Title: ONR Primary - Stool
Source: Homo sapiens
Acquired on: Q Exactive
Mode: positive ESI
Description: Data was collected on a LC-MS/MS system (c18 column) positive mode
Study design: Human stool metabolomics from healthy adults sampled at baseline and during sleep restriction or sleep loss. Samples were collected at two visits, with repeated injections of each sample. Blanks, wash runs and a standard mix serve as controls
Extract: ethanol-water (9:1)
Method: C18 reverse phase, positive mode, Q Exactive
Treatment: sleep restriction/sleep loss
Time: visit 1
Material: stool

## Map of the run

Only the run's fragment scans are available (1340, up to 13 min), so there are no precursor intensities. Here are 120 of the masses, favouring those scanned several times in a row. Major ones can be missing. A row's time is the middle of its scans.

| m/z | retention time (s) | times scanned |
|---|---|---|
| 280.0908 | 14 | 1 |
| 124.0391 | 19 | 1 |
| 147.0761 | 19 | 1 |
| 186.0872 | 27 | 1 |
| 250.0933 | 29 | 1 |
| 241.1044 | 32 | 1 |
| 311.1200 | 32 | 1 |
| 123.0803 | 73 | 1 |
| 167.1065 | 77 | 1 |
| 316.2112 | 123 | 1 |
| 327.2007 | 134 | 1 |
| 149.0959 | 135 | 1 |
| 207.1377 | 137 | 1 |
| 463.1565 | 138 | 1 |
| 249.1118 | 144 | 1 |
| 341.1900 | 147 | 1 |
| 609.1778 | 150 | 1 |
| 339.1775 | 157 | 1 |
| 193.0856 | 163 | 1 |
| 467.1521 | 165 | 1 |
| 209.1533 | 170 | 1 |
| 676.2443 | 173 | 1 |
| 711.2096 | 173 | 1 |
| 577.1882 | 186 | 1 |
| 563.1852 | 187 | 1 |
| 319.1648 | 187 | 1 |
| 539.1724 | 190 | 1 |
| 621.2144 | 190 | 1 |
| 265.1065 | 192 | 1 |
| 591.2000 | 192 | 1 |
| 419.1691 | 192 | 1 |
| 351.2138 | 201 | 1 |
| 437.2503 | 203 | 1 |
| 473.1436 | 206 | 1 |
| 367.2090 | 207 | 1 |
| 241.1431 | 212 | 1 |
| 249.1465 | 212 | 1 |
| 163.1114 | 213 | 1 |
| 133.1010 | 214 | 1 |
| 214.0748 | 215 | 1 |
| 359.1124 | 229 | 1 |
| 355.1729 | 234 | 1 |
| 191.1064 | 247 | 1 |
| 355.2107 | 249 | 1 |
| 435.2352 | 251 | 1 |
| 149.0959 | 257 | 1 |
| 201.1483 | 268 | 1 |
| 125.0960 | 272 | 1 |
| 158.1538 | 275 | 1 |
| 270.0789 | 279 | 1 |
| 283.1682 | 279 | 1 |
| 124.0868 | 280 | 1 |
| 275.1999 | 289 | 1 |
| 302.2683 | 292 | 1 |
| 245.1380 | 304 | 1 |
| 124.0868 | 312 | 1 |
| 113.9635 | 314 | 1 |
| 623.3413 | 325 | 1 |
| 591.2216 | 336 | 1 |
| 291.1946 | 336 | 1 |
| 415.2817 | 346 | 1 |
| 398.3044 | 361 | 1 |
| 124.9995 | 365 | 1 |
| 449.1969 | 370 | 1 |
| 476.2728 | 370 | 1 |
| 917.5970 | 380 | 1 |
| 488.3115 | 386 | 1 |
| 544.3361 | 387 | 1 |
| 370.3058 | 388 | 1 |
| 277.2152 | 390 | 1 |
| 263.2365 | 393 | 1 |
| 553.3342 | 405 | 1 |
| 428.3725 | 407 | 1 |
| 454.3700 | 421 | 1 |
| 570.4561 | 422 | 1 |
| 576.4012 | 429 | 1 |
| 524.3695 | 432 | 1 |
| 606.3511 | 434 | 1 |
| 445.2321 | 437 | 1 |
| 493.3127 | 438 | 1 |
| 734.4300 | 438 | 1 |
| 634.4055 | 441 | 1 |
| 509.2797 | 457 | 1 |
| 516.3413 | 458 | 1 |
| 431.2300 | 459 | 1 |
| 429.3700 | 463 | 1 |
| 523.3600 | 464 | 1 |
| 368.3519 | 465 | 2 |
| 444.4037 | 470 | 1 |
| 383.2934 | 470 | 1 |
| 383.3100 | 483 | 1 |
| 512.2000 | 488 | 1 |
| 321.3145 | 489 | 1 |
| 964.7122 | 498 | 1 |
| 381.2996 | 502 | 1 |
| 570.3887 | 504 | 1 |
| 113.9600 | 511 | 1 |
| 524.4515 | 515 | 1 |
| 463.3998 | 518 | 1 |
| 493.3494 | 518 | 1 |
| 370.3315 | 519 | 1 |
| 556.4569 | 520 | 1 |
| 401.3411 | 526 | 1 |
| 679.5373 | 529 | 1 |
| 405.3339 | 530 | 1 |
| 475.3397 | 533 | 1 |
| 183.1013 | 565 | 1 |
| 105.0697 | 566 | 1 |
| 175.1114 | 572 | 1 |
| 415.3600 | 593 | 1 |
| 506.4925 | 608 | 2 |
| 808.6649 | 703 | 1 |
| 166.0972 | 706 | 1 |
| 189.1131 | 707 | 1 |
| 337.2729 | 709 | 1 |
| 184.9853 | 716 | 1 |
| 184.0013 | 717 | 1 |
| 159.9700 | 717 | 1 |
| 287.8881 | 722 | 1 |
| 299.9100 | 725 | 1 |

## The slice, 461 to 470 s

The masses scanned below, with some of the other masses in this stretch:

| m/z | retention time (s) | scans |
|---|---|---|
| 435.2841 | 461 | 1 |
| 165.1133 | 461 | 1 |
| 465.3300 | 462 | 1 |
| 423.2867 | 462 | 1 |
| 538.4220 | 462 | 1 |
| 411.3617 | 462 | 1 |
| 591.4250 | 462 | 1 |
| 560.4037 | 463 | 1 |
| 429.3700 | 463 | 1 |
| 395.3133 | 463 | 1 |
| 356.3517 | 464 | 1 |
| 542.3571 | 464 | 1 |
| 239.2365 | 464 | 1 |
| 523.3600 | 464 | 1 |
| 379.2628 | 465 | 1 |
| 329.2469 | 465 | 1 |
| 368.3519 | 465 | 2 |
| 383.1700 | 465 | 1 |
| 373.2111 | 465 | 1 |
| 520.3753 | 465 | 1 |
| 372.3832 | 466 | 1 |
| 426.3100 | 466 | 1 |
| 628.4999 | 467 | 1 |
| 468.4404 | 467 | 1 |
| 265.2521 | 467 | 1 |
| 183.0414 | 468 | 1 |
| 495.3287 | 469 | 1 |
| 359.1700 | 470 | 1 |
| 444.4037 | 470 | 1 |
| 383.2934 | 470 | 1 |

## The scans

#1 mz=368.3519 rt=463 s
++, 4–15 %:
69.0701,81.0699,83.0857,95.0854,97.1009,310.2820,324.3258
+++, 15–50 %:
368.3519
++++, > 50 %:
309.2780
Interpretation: A weak lead: FA 18:1 ester of choline, C23H46NO2, [M]+.
Peaks: 69.0701 = C5H9+; 81.0699 = C6H9+; 83.0857 = C6H11+; 95.0854 = C7H11+; 97.1009 = C7H13+; 309.2780 = C20H37O2+ (loss of C3H9N); 324.3258 = C21H42NO+ (loss of C2H4O); 368.3519 = C23H46NO2+ (precursor)

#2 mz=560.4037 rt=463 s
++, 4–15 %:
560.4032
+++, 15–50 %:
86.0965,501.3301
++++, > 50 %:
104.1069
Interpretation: Likely the lipid LPC O-20:0 (C28H60NO6P, [M+Na]+).
Peaks: 86.0965 = C5H12N+; 104.1069 = C5H14NO+; 501.3301 = C25H51NaO6P+ (loss of C3H9N); 560.4032 = C28H60NNaO6P+ (precursor)

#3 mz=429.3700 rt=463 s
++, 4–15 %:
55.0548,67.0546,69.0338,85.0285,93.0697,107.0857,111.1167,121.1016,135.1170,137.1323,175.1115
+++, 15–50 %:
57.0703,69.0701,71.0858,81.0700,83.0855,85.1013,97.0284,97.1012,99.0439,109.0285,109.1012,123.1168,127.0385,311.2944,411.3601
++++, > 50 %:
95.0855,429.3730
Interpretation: Candidate ion formulas, none certain: C27H50NaO2+, score 0.17. Losses from the precursor: H2O to 411.3601. Low-mass fragments fit 137.1323 C10H17+, 135.1170 C10H15+, 123.1168 C9H15+, 121.1016 C9H13+, 111.1167 C8H15+, 109.1012 C8H13+, 109.0285 C6H5O2+, 107.0857 C8H11+, 99.0439 C5H7O2+, 97.1012 C7H13+, 97.0284 C5H5O2+, 95.0855 C7H11+, 93.0697 C7H9+, 85.1013 C6H13+, 85.0285 C4H5O2+, 83.0855 C6H11+, 81.0700 C6H9+, 71.0858 C5H11+, 69.0701 C5H9+, 69.0338 C4H5O+, 67.0546 C5H7+, 57.0703 C4H9+, 55.0548 C4H7+.

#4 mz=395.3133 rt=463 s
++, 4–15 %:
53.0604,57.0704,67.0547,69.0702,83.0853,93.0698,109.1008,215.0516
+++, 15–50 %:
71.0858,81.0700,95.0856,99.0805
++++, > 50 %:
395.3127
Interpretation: Candidate ion formulas, none certain: C24H43O4+, score 0.52. The first would be C24H42O4 as [M+H]+. If C24H43O4+: fragment formulas: 109.1008 C8H13+, 99.0805 C6H11O+, 95.0856 C7H11+, 93.0698 C7H9+, 83.0853 C6H11+, 81.0700 C6H9+, 71.0858 C5H11+, 69.0702 C5H9+, 67.0547 C5H7+, 57.0704 C4H9+.

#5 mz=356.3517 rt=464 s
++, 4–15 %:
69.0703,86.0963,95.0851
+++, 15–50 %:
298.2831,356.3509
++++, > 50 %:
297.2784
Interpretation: The ion is C22H46NO2+.
Peaks: 69.0703 = C5H9+; 86.0963 = C5H12N+; 95.0851 = C7H11+; 297.2784 = C19H37O2+ (loss of C3H9N); 356.3509 = C22H46NO2+ (precursor)
Candidates for C22H46NO2 [M]+, with the chance of each: 2-heptadecanoyloxyethyl(trimethyl)azanium, CCCCCCCCCCCCCCCCC(=O)OCC[N+](C)(C)C (0.06); CCCCCCCCCCCCCCCC(=O)OC(C)C[N+](C)(C)C (in silico) (0.05); 3-hexadecanoyloxypropyl(trimethyl)azanium, CCCCCCCCCCCCCCCC(=O)OCCC[N+](C)(C)C (0.04); none of these (0.85)

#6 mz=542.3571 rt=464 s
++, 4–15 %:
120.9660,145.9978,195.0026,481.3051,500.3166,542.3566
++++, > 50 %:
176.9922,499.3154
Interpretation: Likely the lipid LPE O-22:2 (C27H54NO6P, [M+Na]+).
Peaks: 145.9978 = C2H6NNaO3P+; 176.9922 = C3H7NaO5P+; 195.0026 = C3H9NaO6P+; 481.3051 = C25H47NaO5P+ (loss of C2H7NO); 499.3154 = C25H49NaO6P+ (loss of C2H5N); 542.3566 = C27H54NNaO6P+ (precursor)

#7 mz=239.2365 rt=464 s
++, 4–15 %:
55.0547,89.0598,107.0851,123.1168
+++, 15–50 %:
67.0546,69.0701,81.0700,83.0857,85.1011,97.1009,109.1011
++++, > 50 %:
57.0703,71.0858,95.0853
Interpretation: The ion is C16H31O+. Class: Fatty Acyls.
Peaks: 55.0547 = C4H7+; 57.0703 = C4H9+; 67.0546 = C5H7+; 69.0701 = C5H9+; 71.0858 = C5H11+; 81.0700 = C6H9+; 83.0857 = C6H11+; 85.1011 = C6H13+; 95.0853 = C7H11+; 97.1009 = C7H13+; 107.0851 = C8H11+; 109.1011 = C8H13+; 123.1168 = C9H15+

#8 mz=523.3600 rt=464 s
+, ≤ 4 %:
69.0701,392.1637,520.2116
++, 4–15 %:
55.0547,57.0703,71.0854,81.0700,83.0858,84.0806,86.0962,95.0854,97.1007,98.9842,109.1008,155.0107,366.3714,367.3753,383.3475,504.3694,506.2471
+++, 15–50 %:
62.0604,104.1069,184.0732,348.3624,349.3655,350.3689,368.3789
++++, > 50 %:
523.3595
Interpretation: Low-mass fragments fit 109.1008 C8H13+, 104.1069 C5H14NO+, 97.1007 C7H13+, 95.0854 C7H11+, 86.0962 C5H12N+, 84.0806 C5H10N+, 83.0858 C6H11+, 81.0700 C6H9+, 71.0854 C5H11+, 69.0701 C5H9+, 62.0604 C2H8NO+, 57.0703 C4H9+, 55.0547 C4H7+.

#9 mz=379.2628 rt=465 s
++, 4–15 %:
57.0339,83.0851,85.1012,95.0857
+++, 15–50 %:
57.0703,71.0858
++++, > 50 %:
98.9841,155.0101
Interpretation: Low-mass fragments fit 95.0857 C7H11+, 85.1012 C6H13+, 71.0858 C5H11+, 57.0703 C4H9+, 57.0339 C3H5O+.

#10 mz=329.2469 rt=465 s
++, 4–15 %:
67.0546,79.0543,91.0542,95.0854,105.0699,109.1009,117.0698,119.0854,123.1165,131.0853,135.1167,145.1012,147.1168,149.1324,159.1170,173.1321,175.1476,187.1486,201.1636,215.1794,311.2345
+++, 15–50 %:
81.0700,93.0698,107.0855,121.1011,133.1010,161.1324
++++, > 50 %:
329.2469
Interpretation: The ion is C22H33O2+. Class: Fatty Acyls.
Peaks: 67.0546 = C5H7+; 79.0543 = C6H7+; 81.0700 = C6H9+; 91.0542 = C7H7+; 93.0698 = C7H9+; 95.0854 = C7H11+; 105.0699 = C8H9+; 107.0855 = C8H11+; 109.1009 = C8H13+; 117.0698 = C9H9+; 119.0854 = C9H11+; 121.1011 = C9H13+; 123.1165 = C9H15+; 131.0853 = C10H11+; 133.1010 = C10H13+; 135.1167 = C10H15+; 145.1012 = C11H13+; 147.1168 = C11H15+; 149.1324 = C11H17+; 159.1170 = C12H15+; 161.1324 = C12H17+; 173.1321 = C13H17+; 175.1476 = C13H19+; 187.1486 = C14H19+; 201.1636 = C15H21+; 215.1794 = C16H23+; 329.2469 = C22H33O2+ (precursor)

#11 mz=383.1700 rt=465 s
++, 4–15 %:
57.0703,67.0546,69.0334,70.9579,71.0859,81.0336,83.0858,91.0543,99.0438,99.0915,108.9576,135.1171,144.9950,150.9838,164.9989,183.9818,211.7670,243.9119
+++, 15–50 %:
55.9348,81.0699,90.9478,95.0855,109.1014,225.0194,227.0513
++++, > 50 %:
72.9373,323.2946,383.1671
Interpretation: Low-mass fragments fit 135.1171 C10H15+, 109.1014 C8H13+, 99.0915 C5H11N2+, 99.0438 C5H7O2+, 95.0855 C7H11+, 91.0543 C7H7+, 83.0858 C6H11+, 81.0699 C6H9+, 81.0336 C5H5O+, 71.0859 C5H11+, 69.0334 C4H5O+, 67.0546 C5H7+, 57.0703 C4H9+.

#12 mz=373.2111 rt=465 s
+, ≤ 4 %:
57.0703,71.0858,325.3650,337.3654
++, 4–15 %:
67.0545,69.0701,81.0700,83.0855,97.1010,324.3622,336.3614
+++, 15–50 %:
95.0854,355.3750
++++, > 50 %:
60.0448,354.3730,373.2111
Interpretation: Low-mass fragments fit 97.1010 C7H13+, 95.0854 C7H11+, 83.0855 C6H11+, 81.0700 C6H9+, 69.0701 C5H9+, 67.0545 C5H7+, 60.0448 C2H6NO+.

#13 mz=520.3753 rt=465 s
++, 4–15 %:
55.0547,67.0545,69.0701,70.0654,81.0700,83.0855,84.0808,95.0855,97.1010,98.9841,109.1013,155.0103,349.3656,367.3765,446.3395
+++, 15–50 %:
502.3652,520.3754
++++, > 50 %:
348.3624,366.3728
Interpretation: Comes out with scan 6, and together they fit one molecule, C27H54NO6P, as [M+Na]+ there and [M+H]+ here. Likely the lipid LPC O-19:2 (C27H54NO6P, [M+H]+).
Peaks: 55.0547 = C4H7+; 67.0545 = C5H7+; 69.0701 = C5H9+; 70.0654 = C4H8N+; 81.0700 = C6H9+; 83.0855 = C6H11+; 84.0808 = C5H10N+; 95.0855 = C7H11+; 97.1010 = C7H13+; 98.9841 = H4O4P+; 109.1013 = C8H13+; 155.0103 = C3H8O5P+; 348.3624 = C24H46N+; 366.3728 = C24H48NO+; 446.3395 = C24H49NO4P+ (loss of C3H6O2); 502.3652 = C27H53NO5P+ (loss of H2O); 520.3754 = C27H55NO6P+ (precursor)

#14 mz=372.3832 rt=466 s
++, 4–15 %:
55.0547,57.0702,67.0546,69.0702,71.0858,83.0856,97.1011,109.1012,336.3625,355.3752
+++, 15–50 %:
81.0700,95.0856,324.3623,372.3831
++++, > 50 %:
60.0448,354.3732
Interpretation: C23H50NO2+; most likely C23H49NO2 as [M+H]+. No structure assigned.
Peaks: 55.0547 = C4H7+; 57.0702 = C4H9+; 60.0448 = C2H6NO+; 67.0546 = C5H7+; 69.0702 = C5H9+; 71.0858 = C5H11+; 81.0700 = C6H9+; 83.0856 = C6H11+; 95.0856 = C7H11+; 97.1011 = C7H13+; 109.1012 = C8H13+; 324.3623 = C22H46N+ (loss of CH4O2); 336.3625 = C23H46N+ (loss of 2 H2O); 354.3732 = C23H48NO+ (loss of H2O); 372.3831 = C23H50NO2+ (precursor)

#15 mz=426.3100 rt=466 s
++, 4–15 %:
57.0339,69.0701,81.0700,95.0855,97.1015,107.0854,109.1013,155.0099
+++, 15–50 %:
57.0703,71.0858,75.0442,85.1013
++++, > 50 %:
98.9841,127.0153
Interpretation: Low-mass fragments fit 109.1013 C8H13+, 107.0854 C8H11+, 97.1015 C7H13+, 95.0855 C7H11+, 85.1013 C6H13+, 81.0700 C6H9+, 75.0442 C3H7O2+, 71.0858 C5H11+, 69.0701 C5H9+, 57.0703 C4H9+, 57.0339 C3H5O+.

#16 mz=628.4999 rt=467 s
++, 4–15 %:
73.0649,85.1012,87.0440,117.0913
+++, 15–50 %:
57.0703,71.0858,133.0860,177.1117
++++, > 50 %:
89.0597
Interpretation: C32H70NO10+; most likely C32H66O10 as [M+NH4]+. No structure assigned. Class: Organooxygen compounds.
Peaks: 57.0703 = C4H9+; 71.0858 = C5H11+; 73.0649 = C4H9O+; 85.1012 = C6H13+; 87.0440 = C4H7O2+; 89.0597 = C4H9O2+; 117.0913 = C6H13O2+; 133.0860 = C6H13O3+; 177.1117 = C8H17O4+
Candidates for C32H66O10 [M+NH4]+, with the chance of each: CCCCCCCCCCCCCCOCCOCCOCCOCCOCCOCCOCCOCCOCCO (0.50); none of these (0.50)

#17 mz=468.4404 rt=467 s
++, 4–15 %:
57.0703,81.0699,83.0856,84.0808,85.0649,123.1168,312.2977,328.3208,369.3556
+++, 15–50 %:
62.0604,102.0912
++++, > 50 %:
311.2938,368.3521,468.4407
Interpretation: Likely CCCCCCCCCCCCCCCCCC(=O)OCCN1C(C)(C)CC(O)CC1(C)C or a close isomer (C29H57NO3, [M+H]+). Class: Fatty Acyls.
Peaks: 57.0703 = C4H9+; 62.0604 = C2H8NO+; 81.0699 = C6H9+; 83.0856 = C6H11+; 84.0808 = C5H10N+; 85.0649 = C5H9O+; 102.0912 = C5H12NO+; 123.1168 = C9H15+; 311.2938 = C20H39O2+; 328.3208 = C20H42NO2+; 368.3521 = C23H46NO2+; 468.4407 = C29H58NO3+ (precursor)

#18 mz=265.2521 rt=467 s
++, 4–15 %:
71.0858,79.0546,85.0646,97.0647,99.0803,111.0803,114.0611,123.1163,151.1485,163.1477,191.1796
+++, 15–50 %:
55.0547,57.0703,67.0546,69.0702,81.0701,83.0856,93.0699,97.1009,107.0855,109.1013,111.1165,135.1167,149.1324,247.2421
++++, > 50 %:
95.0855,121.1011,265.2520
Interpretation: The ion is C18H33O+. Class: Fatty Acyls.
Peaks: 55.0547 = C4H7+; 57.0703 = C4H9+; 67.0546 = C5H7+; 69.0702 = C5H9+; 71.0858 = C5H11+; 79.0546 = C6H7+; 81.0701 = C6H9+; 83.0856 = C6H11+; 85.0646 = C5H9O+; 93.0699 = C7H9+; 95.0855 = C7H11+; 97.0647 = C6H9O+; 97.1009 = C7H13+; 99.0803 = C6H11O+; 107.0855 = C8H11+; 109.1013 = C8H13+; 111.0803 = C7H11O+; 111.1165 = C8H15+; 121.1011 = C9H13+; 123.1163 = C9H15+; 135.1167 = C10H15+; 149.1324 = C11H17+; 151.1485 = C11H19+; 163.1477 = C12H19+; 191.1796 = C14H23+ (loss of C4H10O); 247.2421 = C18H31+ (loss of H2O); 265.2520 = C18H33O+ (precursor)

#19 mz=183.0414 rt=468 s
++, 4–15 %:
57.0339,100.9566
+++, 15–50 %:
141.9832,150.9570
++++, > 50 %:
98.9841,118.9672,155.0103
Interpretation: C5H12O5P+; most likely C5H11O5P as [M+H]+. No structure assigned.
Peaks: 57.0339 = C3H5O+; 98.9841 = H4O4P+ (loss of C5H8O); 155.0103 = C3H8O5P+ (loss of C2H4)
Candidates for C5H11O5P [M+H]+, with the chance of each: ethyl oxiran-2-ylmethyl hydrogen phosphate, CCOP(=O)(O)OCC1CO1 (0.18); CCOP1(=O)OCC(CO)O1 (in silico) (0.09); CCOP1(=O)OCC(O)CO1 (in silico) (0.03); none of these (0.70)

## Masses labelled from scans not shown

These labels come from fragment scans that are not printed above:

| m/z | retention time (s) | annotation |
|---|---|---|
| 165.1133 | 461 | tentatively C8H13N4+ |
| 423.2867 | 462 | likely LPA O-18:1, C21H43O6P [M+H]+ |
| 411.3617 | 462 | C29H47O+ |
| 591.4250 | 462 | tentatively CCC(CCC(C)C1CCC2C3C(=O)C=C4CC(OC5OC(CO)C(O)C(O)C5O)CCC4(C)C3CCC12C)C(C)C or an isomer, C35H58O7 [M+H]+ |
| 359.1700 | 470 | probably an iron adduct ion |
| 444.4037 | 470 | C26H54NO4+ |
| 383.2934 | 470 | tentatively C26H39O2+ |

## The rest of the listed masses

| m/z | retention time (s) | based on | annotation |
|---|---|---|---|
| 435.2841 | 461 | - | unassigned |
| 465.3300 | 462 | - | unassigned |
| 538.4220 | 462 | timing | probably [M+H]+ of the molecule that gives 560.4037 (likely LPC O-20:0) |
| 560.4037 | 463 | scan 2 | likely LPC O-20:0, C28H60NO6P [M+Na]+ |
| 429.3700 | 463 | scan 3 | unassigned |
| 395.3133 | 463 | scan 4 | unassigned |
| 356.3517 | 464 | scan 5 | C22H46NO2+ |
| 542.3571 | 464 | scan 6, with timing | probably [M+Na]+ of the molecule that gives 520.3753 (likely LPC O-19:2) |
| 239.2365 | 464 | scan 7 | C16H31O+ |
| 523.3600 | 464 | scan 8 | unassigned |
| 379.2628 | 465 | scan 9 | unassigned |
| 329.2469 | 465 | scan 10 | C22H33O2+ |
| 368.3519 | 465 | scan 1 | tentatively FA 18:1 ester of choline, C23H46NO2 [M]+ |
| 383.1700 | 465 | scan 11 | unassigned |
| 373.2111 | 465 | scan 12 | unassigned |
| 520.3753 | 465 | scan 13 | likely LPC O-19:2, C27H54NO6P [M+H]+ |
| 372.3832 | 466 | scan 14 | probably C23H49NO2 [M+H]+ |
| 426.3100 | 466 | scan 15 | unassigned |
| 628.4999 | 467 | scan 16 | probably C32H66O10 [M+NH4]+ |
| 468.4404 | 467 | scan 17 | likely CCCCCCCCCCCCCCCCCC(=O)OCCN1C(C)(C)CC(O)CC1(C)C or an isomer, C29H57NO3 [M+H]+, usually a lab contaminant |
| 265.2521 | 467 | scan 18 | C18H33O+ |
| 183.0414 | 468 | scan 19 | probably C5H11O5P [M+H]+ |
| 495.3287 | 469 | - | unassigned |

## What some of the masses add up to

- At 463 s, 2 masses probably come from one molecule, likely LPC O-20:0 (C28H60NO6P): 560.4037 [M+Na]+ and 538.4220 [M+H]+.
- At 465 s, 2 masses probably come from one molecule, likely LPC O-19:2 (C27H54NO6P): 520.3753 [M+H]+ and 542.3571 [M+Na]+.